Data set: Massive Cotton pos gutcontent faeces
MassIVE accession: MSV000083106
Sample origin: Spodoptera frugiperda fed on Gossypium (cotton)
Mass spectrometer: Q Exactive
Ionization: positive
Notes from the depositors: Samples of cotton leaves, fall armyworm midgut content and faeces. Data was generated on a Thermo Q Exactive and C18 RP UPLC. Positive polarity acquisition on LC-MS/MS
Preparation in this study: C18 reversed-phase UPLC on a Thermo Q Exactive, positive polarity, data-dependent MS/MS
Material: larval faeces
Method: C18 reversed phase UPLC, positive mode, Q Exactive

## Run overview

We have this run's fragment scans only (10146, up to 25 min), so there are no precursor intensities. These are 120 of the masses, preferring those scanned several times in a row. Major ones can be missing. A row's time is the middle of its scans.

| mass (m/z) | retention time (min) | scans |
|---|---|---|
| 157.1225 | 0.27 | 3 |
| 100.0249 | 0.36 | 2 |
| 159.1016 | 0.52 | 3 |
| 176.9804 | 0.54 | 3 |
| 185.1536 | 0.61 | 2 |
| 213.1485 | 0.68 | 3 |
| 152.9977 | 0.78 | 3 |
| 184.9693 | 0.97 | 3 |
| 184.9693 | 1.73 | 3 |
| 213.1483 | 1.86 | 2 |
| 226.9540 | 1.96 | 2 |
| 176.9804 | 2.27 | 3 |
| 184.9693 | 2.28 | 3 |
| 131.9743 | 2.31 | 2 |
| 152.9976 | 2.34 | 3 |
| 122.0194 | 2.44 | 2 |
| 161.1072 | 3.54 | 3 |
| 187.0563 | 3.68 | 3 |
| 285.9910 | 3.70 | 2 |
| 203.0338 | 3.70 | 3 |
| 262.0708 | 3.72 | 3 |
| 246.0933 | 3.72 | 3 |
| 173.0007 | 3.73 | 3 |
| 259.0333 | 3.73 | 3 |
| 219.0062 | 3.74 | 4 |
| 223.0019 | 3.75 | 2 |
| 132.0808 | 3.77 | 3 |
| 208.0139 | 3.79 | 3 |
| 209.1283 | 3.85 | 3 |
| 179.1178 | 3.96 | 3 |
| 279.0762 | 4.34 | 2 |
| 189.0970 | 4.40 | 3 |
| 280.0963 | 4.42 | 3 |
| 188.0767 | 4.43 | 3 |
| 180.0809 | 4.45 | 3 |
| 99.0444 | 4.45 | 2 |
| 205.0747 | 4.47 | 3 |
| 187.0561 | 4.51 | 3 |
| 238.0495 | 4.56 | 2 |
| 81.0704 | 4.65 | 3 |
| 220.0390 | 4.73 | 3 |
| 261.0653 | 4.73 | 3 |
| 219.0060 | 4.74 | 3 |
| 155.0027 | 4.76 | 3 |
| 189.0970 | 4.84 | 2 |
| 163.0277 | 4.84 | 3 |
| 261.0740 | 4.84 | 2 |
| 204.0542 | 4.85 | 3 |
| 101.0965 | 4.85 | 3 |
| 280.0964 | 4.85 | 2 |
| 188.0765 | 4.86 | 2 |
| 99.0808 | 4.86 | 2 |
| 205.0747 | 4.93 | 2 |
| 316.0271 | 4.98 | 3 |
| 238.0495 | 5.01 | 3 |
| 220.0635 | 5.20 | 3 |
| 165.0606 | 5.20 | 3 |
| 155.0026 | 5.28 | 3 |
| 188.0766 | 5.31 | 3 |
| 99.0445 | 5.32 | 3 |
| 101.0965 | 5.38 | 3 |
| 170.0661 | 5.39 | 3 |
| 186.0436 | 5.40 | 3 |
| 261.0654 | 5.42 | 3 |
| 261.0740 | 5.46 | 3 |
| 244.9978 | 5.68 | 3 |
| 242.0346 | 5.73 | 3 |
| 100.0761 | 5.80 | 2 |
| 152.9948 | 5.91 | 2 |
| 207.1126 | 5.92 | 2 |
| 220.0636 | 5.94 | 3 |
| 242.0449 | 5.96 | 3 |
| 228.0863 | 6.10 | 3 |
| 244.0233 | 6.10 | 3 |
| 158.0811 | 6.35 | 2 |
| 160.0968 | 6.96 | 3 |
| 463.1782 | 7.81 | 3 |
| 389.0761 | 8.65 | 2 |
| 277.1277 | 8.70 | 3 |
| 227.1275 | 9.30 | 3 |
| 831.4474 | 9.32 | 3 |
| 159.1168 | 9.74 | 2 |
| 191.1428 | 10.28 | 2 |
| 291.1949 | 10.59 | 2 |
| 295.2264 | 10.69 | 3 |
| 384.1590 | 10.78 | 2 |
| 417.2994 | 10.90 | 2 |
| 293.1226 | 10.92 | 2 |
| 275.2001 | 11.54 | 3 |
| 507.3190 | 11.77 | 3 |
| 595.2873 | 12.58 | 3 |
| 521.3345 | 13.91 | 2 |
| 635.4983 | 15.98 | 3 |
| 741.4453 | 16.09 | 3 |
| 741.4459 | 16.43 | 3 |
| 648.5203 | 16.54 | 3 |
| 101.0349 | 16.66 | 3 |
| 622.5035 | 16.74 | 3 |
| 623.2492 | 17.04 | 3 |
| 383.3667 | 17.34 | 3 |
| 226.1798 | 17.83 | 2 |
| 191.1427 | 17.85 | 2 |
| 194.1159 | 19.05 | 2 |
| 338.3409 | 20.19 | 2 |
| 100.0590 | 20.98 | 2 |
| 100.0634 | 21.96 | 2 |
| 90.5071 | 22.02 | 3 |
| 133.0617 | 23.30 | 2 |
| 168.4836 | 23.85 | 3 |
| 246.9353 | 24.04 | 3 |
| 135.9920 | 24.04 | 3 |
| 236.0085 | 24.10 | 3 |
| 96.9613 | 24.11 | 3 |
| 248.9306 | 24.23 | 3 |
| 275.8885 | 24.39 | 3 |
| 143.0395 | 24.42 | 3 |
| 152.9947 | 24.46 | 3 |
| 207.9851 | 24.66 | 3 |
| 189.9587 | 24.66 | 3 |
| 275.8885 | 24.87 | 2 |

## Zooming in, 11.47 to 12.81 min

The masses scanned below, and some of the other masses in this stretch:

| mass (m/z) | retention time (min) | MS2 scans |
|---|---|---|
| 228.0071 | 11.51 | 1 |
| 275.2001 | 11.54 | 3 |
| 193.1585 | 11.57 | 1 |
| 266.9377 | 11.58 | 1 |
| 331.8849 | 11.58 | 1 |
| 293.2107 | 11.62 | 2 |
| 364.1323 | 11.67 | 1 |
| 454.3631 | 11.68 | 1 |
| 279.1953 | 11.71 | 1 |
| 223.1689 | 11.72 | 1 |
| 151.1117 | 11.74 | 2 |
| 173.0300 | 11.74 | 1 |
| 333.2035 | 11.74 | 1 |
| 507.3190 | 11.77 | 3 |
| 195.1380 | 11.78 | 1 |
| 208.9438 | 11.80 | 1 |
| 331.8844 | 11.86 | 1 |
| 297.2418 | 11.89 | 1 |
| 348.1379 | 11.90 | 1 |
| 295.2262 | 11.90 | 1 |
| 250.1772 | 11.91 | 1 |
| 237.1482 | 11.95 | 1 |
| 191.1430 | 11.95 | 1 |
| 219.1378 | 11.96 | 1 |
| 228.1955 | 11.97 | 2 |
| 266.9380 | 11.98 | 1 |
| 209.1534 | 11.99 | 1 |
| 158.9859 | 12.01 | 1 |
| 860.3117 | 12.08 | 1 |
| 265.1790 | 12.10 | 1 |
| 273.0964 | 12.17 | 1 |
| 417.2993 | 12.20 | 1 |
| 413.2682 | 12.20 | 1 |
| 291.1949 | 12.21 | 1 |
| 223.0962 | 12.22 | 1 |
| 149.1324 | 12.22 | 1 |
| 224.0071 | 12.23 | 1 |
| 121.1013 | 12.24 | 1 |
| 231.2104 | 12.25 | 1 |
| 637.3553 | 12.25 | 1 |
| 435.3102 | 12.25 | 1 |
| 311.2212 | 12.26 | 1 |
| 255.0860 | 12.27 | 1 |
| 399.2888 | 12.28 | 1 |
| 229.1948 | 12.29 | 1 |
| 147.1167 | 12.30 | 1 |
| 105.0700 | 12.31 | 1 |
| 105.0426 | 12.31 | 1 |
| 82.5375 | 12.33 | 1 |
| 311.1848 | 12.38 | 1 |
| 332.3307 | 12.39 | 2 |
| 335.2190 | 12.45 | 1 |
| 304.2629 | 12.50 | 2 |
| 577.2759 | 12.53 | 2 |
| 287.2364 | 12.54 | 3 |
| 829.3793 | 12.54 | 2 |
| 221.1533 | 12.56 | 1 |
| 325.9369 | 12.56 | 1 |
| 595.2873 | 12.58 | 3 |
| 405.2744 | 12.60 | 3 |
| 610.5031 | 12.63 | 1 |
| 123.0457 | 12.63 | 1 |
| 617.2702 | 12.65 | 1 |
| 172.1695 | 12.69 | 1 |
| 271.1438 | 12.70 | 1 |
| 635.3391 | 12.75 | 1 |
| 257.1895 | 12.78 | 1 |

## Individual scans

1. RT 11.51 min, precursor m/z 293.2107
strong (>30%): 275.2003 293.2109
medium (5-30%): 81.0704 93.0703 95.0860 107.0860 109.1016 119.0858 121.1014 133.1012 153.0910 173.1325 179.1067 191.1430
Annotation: Composition C18H29O3+; not identified further.
Peaks: 81.0704: C6H9+ | 93.0703: C7H9+ | 95.0860: C7H11+ | 107.0860: C8H11+ | 109.1016: C8H13+ | 119.0858: C9H11+ | 121.1014: C9H13+ | 133.1012: C10H13+ | 153.0910: C9H13O2+ | 173.1325: C13H17+ | 179.1067: C11H15O2+ | 191.1430: C13H19O+ | 275.2003: C18H27O2+ | 293.2109: C18H29O3+ precursor

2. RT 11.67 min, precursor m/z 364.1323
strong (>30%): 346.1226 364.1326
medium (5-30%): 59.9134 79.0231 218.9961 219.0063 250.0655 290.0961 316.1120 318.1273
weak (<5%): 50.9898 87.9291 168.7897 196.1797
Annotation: Best ion formula, uncertain: C17H22N3O4S+.
Candidates for C17H21N3O4S [M+H]+, with the chance of each: CC1(C)Cc2c(C#N)c(SCC(=O)O)nc(N3CCOCC3)c2CO1 (16%) | not listed (84%)
Peaks: 50.9898: H3OS+ | 250.0655: C11H12N3O2S+ | 290.0961: C14H16N3O2S+ | 316.1120: C16H18N3O2S+ | 318.1273: C16H20N3O2S+ | 346.1226: C17H20N3O3S+ | 364.1326: C17H22N3O4S+ precursor

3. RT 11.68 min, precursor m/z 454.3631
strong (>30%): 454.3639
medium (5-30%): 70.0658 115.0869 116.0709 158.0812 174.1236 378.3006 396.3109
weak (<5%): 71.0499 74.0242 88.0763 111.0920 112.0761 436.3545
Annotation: Best ion formula, uncertain: C25H48N3O4+.
Peaks: 70.0658: C4H8N+ | 71.0499: C4H7O+ | 74.0242: C2H4NO2+ | 88.0763: C4H10NO+ | 111.0920: C6H11N2+ | 112.0761: C6H10NO+ | 115.0869: C5H11N2O+ | 116.0709: C5H10NO2+ | 158.0812: C7H12NO3+ | 174.1236: C7H16N3O2+ | 378.3006: C23H40NO3+ | 396.3109: C23H42NO4+ | 436.3545: C25H46N3O3+ | 454.3639: C25H48N3O4+ precursor

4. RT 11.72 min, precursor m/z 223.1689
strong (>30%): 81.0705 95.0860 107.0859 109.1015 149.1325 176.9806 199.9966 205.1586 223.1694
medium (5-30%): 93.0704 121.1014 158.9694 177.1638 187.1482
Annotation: Ion C14H23O2+, likely [M+H]+ of C14H22O2; structure open.
Candidates for C14H22O2 [M+H]+, with the chance of each: CC1C(=O)OC2CC(C)(C3CCC3)CCC21 (39%) | not listed (61%)
Peaks: 81.0705: C6H9+ | 93.0704: C7H9+ | 95.0860: C7H11+ | 107.0859: C8H11+ | 109.1015: C8H13+ | 121.1014: C9H13+ | 149.1325: C11H17+ | 177.1638: C13H21+ | 187.1482: C14H19+ | 205.1586: C14H21O+ | 223.1694: C14H23O2+ precursor

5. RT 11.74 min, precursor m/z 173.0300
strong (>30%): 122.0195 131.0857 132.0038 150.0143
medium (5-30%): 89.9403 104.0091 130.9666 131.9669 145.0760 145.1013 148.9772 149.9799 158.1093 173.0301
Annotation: Not annotated.

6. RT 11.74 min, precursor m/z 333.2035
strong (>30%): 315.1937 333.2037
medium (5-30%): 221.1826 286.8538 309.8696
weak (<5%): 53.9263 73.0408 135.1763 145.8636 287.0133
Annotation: Best ion formula, uncertain: C18H30NaO4+. Another ion of the same compound would help confirm this.
Peaks: 315.1937: C18H28NaO3+ | 333.2037: C18H30NaO4+ precursor

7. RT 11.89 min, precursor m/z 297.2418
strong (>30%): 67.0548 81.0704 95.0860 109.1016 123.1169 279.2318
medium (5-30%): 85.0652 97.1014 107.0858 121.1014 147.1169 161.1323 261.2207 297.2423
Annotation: Composition C18H33O3+; not identified further.
Peaks: 67.0548: C5H7+ | 81.0704: C6H9+ | 85.0652: C5H9O+ | 95.0860: C7H11+ | 97.1014: C7H13+ | 107.0858: C8H11+ | 109.1016: C8H13+ | 121.1014: C9H13+ | 123.1169: C9H15+ | 147.1169: C11H15+ | 161.1323: C12H17+ | 279.2318: C18H31O2+ | 297.2423: C18H33O3+ precursor

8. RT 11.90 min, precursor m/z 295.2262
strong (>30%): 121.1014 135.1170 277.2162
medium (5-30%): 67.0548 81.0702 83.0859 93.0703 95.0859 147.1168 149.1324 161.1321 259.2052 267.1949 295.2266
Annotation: Composition C18H31O3+; not identified further.
Peaks: 67.0548: C5H7+ | 81.0702: C6H9+ | 83.0859: C6H11+ | 93.0703: C7H9+ | 95.0859: C7H11+ | 121.1014: C9H13+ | 135.1170: C10H15+ | 147.1168: C11H15+ | 149.1324: C11H17+ | 161.1321: C12H17+ | 277.2162: C18H29O2+ | 295.2266: C18H31O3+ precursor

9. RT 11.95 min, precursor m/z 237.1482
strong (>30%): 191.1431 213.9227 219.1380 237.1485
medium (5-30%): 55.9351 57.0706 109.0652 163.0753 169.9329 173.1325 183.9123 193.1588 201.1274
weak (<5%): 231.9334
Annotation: Ion C14H21O3+, likely [M+H]+ of C14H20O3; structure open.
Peaks: 57.0706: C4H9+ | 109.0652: C7H9O+ | 163.0753: C10H11O2+ | 173.1325: C13H17+ | 191.1431: C13H19O+ | 193.1588: C13H21O+ | 201.1274: C14H17O+ | 219.1380: C14H19O2+ | 237.1485: C14H21O3+ precursor

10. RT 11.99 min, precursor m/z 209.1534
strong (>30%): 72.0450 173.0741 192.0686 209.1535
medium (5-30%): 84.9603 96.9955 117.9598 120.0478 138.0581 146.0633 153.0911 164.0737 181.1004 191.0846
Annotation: Best ion formula, uncertain: C13H21O2+. This spectrum alone may not be enough to confirm it. Much of the strong signal is not assigned to this ion.

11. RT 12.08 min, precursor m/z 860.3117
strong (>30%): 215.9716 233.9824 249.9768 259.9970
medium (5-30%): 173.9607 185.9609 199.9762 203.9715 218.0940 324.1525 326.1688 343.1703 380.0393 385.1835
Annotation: Unassigned.

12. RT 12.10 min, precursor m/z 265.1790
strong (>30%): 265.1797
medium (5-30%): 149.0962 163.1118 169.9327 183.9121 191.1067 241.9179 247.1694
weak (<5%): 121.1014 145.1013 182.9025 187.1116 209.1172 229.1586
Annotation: Composition C16H25O3+; not identified further.
Candidates for C16H24O3 [M+H]+, with the chance of each: dinor-OPDA, CCC=CCC1C(=O)C=CC1CCCCCC(=O)O (21%) | not listed (79%)
Peaks: 121.1014: C9H13+ | 145.1013: C11H13+ | 149.0962: C10H13O+ | 163.1118: C11H15O+ | 187.1116: C13H15O+ | 191.1067: C12H15O2+ | 209.1172: C12H17O3+ | 229.1586: C16H21O+ | 247.1694: C16H23O2+ | 265.1797: C16H25O3+ precursor

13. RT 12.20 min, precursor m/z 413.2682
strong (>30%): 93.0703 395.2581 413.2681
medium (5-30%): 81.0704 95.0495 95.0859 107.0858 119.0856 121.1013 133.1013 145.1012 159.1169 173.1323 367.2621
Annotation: Composition C26H37O4+; not identified further.
Peaks: 81.0704: C6H9+ | 93.0703: C7H9+ | 95.0495: C6H7O+ | 95.0859: C7H11+ | 107.0858: C8H11+ | 119.0856: C9H11+ | 121.1013: C9H13+ | 133.1013: C10H13+ | 145.1012: C11H13+ | 159.1169: C12H15+ | 173.1323: C13H17+ | 395.2581: C26H35O3+ | 413.2681: C26H37O4+ precursor

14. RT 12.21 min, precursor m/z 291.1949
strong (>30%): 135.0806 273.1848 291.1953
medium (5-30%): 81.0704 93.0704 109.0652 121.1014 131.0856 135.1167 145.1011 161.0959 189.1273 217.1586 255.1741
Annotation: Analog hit: FA 18:2;O3 | [M+H-2H2O]+ | delta -2.0157 | -H2. That gives C18H27O3+. The link is tentative.
Peaks: 81.0704: C6H9+ | 93.0704: C7H9+ | 109.0652: C7H9O+ | 121.1014: C9H13+ | 131.0856: C10H11+ | 135.0806: C9H11O+ | 135.1167: C10H15+ | 145.1011: C11H13+ | 161.0959: C11H13O+ | 255.1741: C18H23O+ | 273.1848: C18H25O2+ | 291.1953: C18H27O3+ precursor

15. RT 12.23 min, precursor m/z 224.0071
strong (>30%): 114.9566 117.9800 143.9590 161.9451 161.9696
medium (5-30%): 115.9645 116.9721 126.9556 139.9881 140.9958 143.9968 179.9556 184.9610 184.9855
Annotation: Reads as inorganic or metal-containing ion.

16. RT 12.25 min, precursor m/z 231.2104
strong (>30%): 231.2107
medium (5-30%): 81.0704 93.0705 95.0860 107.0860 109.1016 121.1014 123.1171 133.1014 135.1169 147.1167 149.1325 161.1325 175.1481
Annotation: Composition C17H27+; not identified further.
Peaks: 81.0704: C6H9+ | 93.0705: C7H9+ | 95.0860: C7H11+ | 107.0860: C8H11+ | 109.1016: C8H13+ | 121.1014: C9H13+ | 123.1171: C9H15+ | 133.1014: C10H13+ | 135.1169: C10H15+ | 147.1167: C11H15+ | 149.1325: C11H17+ | 161.1325: C12H17+ | 175.1481: C13H19+ | 231.2107: C17H27+ precursor

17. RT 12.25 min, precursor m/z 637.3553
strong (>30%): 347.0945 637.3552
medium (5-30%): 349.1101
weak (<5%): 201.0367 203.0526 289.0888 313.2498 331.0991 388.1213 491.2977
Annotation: Ion C32H54NaO11+, likely [M+Na]+ of C32H54O11; structure open.
Candidates for C32H54O11 [M+Na]+, with the chance of each: C=CC(C)(CCC=C(C)CCC=C(C)CCC=C(C)CO)OC1OC(CO)C(OC2OC(C)C(O)C(O)C2O)C(O)C1O (24%) | C=CC(C)(O)CCC=C(C)CCC=C(C)CC(C=C(C)C)OC1OC(COC2OC(C)C(O)C(O)C2O)C(O)C(O)C1O (3%) | not listed (73%)
Peaks: 347.0945: C12H20NaO10+ | 349.1101: C12H22NaO10+ | 637.3552: C32H54NaO11+ precursor

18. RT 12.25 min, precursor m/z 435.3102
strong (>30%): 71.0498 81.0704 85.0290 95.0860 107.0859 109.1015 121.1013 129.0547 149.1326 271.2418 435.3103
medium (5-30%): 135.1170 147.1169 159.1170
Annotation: Composition C26H43O5+; not identified further.
Peaks: 71.0498: C4H7O+ | 81.0704: C6H9+ | 85.0290: C4H5O2+ | 95.0860: C7H11+ | 107.0859: C8H11+ | 109.1015: C8H13+ | 121.1013: C9H13+ | 129.0547: C6H9O3+ | 135.1170: C10H15+ | 147.1169: C11H15+ | 149.1326: C11H17+ | 159.1170: C12H15+ | 271.2418: C20H31+ | 435.3103: C26H43O5+ precursor

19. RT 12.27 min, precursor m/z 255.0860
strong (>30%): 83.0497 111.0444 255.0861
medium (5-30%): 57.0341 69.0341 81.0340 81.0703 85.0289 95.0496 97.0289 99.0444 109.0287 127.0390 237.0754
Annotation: Composition C12H15O6+; not identified further.
Peaks: 57.0341: C3H5O+ | 69.0341: C4H5O+ | 81.0340: C5H5O+ | 81.0703: C6H9+ | 83.0497: C5H7O+ | 85.0289: C4H5O2+ | 95.0496: C6H7O+ | 97.0289: C5H5O2+ | 99.0444: C5H7O2+ | 109.0287: C6H5O2+ | 111.0444: C6H7O2+ | 127.0390: C6H7O3+ | 237.0754: C12H13O5+ | 255.0861: C12H15O6+ precursor

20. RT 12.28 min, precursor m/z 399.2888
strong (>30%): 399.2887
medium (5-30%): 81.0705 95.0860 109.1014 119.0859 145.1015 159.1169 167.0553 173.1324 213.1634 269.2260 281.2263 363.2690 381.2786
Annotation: Composition C26H39O3+; not identified further.
Peaks: 81.0705: C6H9+ | 95.0860: C7H11+ | 109.1014: C8H13+ | 119.0859: C9H11+ | 145.1015: C11H13+ | 159.1169: C12H15+ | 173.1324: C13H17+ | 213.1634: C16H21+ | 269.2260: C20H29+ | 281.2263: C21H29+ | 363.2690: C26H35O+ | 381.2786: C26H37O2+ | 399.2887: C26H39O3+ precursor

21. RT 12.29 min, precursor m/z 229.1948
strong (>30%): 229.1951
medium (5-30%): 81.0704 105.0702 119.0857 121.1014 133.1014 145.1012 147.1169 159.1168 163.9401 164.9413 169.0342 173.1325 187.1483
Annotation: Composition C17H25+; not identified further.
Peaks: 81.0704: C6H9+ | 105.0702: C8H9+ | 119.0857: C9H11+ | 121.1014: C9H13+ | 133.1014: C10H13+ | 145.1012: C11H13+ | 147.1169: C11H15+ | 159.1168: C12H15+ | 173.1325: C13H17+ | 187.1483: C14H19+ | 229.1951: C17H25+ precursor

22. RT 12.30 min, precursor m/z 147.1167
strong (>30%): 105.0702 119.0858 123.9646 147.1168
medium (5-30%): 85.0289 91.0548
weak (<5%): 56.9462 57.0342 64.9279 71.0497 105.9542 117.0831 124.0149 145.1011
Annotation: Best ion formula, uncertain: C11H15+.
Peaks: 91.0548: C7H7+ | 105.0702: C8H9+ | 119.0858: C9H11+ | 147.1168: C11H15+ precursor

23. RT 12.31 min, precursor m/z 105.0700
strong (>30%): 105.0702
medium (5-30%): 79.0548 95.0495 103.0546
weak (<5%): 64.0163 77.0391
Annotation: Composition C8H9+; not identified further.
Peaks: 77.0391: C6H5+ | 79.0548: C6H7+ | 105.0702: C8H9+ precursor

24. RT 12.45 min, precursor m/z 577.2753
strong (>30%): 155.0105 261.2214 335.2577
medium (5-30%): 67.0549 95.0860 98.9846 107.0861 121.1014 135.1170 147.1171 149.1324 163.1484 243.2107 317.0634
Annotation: Best ion formula, uncertain: C27H46O11P+.
Peaks: 67.0549: C5H7+ | 95.0860: C7H11+ | 98.9846: H4O4P+ | 107.0861: C8H11+ | 121.1014: C9H13+ | 135.1170: C10H15+ | 147.1171: C11H15+ | 149.1324: C11H17+ | 155.0105: C3H8O5P+ | 163.1484: C12H19+ | 243.2107: C18H27+ | 261.2214: C18H29O+ | 317.0634: C9H18O10P+ | 335.2577: C21H35O3+

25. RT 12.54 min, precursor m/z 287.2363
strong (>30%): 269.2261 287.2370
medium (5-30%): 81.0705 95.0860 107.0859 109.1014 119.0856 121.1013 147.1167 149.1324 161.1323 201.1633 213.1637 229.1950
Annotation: Composition C20H31O+; not identified further.
Peaks: 81.0705: C6H9+ | 95.0860: C7H11+ | 107.0859: C8H11+ | 109.1014: C8H13+ | 119.0856: C9H11+ | 121.1013: C9H13+ | 147.1167: C11H15+ | 149.1324: C11H17+ | 161.1323: C12H17+ | 201.1633: C15H21+ | 213.1637: C16H21+ | 229.1950: C17H25+ | 269.2261: C20H29+ | 287.2370: C20H31O+ precursor

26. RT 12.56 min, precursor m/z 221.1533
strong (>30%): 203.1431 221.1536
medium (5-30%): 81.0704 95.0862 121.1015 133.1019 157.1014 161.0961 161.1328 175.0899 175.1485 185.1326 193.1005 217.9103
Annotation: Ion C14H21O2+, likely [M+H]+ of C14H20O2; structure open.
Peaks: 81.0704: C6H9+ | 95.0862: C7H11+ | 121.1015: C9H13+ | 133.1019: C10H13+ | 157.1014: C12H13+ | 161.0961: C11H13O+ | 161.1328: C12H17+ | 175.1485: C13H19+ | 185.1326: C14H17+ | 203.1431: C14H19O+ | 221.1536: C14H21O2+ precursor

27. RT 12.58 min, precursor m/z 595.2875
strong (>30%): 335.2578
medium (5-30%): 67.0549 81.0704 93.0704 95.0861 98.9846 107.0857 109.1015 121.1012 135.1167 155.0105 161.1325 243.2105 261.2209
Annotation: Probably LPI 18:3, C27H47O12P, as [M+H]+.
Peaks: 67.0549: C5H7+ | 81.0704: C6H9+ | 93.0704: C7H9+ | 95.0861: C7H11+ | 98.9846: H4O4P+ | 107.0857: C8H11+ | 109.1015: C8H13+ | 121.1012: C9H13+ | 135.1167: C10H15+ | 155.0105: C3H8O5P+ | 161.1325: C12H17+ | 243.2105: C18H27+ | 335.2578: C21H35O3+

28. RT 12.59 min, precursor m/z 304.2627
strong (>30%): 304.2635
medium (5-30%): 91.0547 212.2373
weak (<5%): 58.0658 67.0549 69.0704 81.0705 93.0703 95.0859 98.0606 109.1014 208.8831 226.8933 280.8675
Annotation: Composition C20H34NO+; not identified further.
Peaks: 58.0658: C3H8N+ | 67.0549: C5H7+ | 69.0704: C5H9+ | 81.0705: C6H9+ | 91.0547: C7H7+ | 93.0703: C7H9+ | 95.0859: C7H11+ | 98.0606: C5H8NO+ | 109.1014: C8H13+ | 212.2373: C14H30N+ | 304.2635: C20H34NO+ precursor

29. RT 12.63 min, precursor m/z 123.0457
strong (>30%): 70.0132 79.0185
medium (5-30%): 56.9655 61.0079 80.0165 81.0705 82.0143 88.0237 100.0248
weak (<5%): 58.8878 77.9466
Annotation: Low-mass fragments fit 79.0185 C5H3O+.

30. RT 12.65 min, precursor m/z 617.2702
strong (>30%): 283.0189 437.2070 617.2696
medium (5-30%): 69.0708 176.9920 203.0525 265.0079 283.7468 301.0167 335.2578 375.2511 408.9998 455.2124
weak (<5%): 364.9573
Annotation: Elutes with scan 27, and the two masses fit one molecule, C27H47O12P, as [M+H]+ there and [M+Na]+ here. Probably LPI 18:3, C27H47O12P, as [M+Na]+.
Peaks: 69.0708: C5H9+ | 176.9920: C3H7NaO5P+ | 203.0525: C6H12NaO6+ | 283.0189: C6H13NaO9P+ | 375.2511: C21H36NaO4+ | 437.2070: C21H35NaO6P+ | 617.2696: C27H47NaO12P+ precursor

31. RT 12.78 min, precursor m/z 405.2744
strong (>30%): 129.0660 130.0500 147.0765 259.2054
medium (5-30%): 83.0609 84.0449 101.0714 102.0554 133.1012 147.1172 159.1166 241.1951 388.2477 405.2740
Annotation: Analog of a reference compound (CCCCCCCCCCCC(=O)NC(CCC(N)=O)C(=O)O); mass difference +76.0313, +C6H4. That gives C23H36N2O4 ([M+H]+). The link is tentative.
Peaks: 83.0609: C4H7N2+ | 84.0449: C4H6NO+ | 101.0714: C4H9N2O+ | 102.0554: C4H8NO2+ | 129.0660: C5H9N2O2+ | 130.0500: C5H8NO3+ | 133.1012: C10H13+ | 147.0765: C5H11N2O3+ | 147.1172: C11H15+ | 159.1166: C12H15+ | 259.2054: C18H27O+ | 405.2740: C23H37N2O4+ precursor

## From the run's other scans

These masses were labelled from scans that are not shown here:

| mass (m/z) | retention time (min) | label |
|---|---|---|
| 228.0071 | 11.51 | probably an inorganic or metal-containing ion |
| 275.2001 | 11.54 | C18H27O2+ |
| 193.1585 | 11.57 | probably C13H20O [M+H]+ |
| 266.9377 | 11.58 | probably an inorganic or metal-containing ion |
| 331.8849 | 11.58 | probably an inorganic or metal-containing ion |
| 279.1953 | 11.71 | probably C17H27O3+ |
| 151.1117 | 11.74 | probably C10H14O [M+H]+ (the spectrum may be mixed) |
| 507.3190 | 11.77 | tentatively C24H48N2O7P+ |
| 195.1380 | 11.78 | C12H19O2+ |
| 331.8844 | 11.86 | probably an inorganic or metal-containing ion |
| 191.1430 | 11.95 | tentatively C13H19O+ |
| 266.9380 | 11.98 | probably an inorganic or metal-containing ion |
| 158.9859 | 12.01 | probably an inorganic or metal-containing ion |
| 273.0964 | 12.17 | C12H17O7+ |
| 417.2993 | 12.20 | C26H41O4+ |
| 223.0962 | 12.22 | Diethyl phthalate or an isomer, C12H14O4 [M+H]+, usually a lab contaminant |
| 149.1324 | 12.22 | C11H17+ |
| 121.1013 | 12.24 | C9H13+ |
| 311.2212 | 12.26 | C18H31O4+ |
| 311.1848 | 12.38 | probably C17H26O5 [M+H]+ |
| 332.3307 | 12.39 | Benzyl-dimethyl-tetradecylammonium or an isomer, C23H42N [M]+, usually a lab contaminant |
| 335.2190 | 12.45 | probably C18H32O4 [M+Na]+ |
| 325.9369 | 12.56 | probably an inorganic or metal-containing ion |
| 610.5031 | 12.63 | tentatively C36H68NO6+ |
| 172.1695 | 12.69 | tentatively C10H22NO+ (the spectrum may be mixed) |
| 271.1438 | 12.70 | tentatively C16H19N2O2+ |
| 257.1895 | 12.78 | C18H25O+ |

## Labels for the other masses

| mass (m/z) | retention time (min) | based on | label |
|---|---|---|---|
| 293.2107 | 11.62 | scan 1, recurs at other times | C18H29O3+ (perhaps background, or a peak's tail) |
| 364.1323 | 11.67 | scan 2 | tentatively C17H22N3O4S+ |
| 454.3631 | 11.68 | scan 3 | tentatively C25H48N3O4+ |
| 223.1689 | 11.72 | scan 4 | probably C14H22O2 [M+H]+ |
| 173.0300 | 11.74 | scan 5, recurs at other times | unknown (perhaps background, or a peak's tail) |
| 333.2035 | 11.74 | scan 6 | tentatively C18H30NaO4+ |
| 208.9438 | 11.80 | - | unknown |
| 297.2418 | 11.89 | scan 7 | C18H33O3+ |
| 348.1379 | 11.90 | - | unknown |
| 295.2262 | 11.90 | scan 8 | C18H31O3+ |
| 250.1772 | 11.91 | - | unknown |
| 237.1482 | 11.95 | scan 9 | probably C14H20O3 [M+H]+ |
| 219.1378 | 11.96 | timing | probably [M+H-H2O]+ of the molecule that gives 237.1482 (C14H20O3) |
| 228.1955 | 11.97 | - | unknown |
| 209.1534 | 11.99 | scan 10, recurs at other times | tentatively C13H21O2+ (the spectrum may be mixed) (perhaps background, or a peak's tail) |
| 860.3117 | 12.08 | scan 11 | unknown |
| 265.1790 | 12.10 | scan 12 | C16H25O3+ |
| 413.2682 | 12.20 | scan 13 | C26H37O4+ |
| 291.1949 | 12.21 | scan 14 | C18H27O3+ |
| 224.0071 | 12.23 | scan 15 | probably an inorganic or metal-containing ion |
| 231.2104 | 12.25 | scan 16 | C17H27+ |
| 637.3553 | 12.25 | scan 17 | probably C32H54O11 [M+Na]+ |
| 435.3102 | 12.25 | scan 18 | C26H43O5+ |
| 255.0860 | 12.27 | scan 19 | C12H15O6+ |
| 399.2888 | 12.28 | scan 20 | C26H39O3+ |
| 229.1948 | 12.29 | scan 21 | C17H25+ |
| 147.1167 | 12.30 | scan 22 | tentatively C11H15+ |
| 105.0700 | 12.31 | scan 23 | C8H9+ |
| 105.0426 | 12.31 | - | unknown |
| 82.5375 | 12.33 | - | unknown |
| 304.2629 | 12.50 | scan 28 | C20H34NO+ |
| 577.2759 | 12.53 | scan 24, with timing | probably [M+H-H2O]+ of the molecule that gives 595.2873 (likely LPI 18:3) |
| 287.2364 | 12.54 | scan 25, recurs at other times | C20H31O+ (perhaps background, or a peak's tail) |
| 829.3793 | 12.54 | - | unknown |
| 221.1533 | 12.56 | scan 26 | probably C14H20O2 [M+H]+ |
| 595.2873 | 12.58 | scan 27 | likely LPI 18:3, C27H47O12P [M+H]+ |
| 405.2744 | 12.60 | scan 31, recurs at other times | probably C23H36N2O4 [M+H]+ (perhaps background, or a peak's tail) |
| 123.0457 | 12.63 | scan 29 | unknown |
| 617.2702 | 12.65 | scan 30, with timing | probably [M+Na]+ of the molecule that gives 595.2873 (likely LPI 18:3) |
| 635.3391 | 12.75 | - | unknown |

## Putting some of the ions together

- At 11.95 min, 2 masses probably come from one molecule, C14H20O3: 237.1482 [M+H]+ and 219.1378 [M+H-H2O]+.
- At 12.58 min, 3 masses probably come from one molecule, likely LPI 18:3 (C27H47O12P): 595.2873 [M+H]+, 617.2702 [M+Na]+ and 577.2759 [M+H-H2O]+.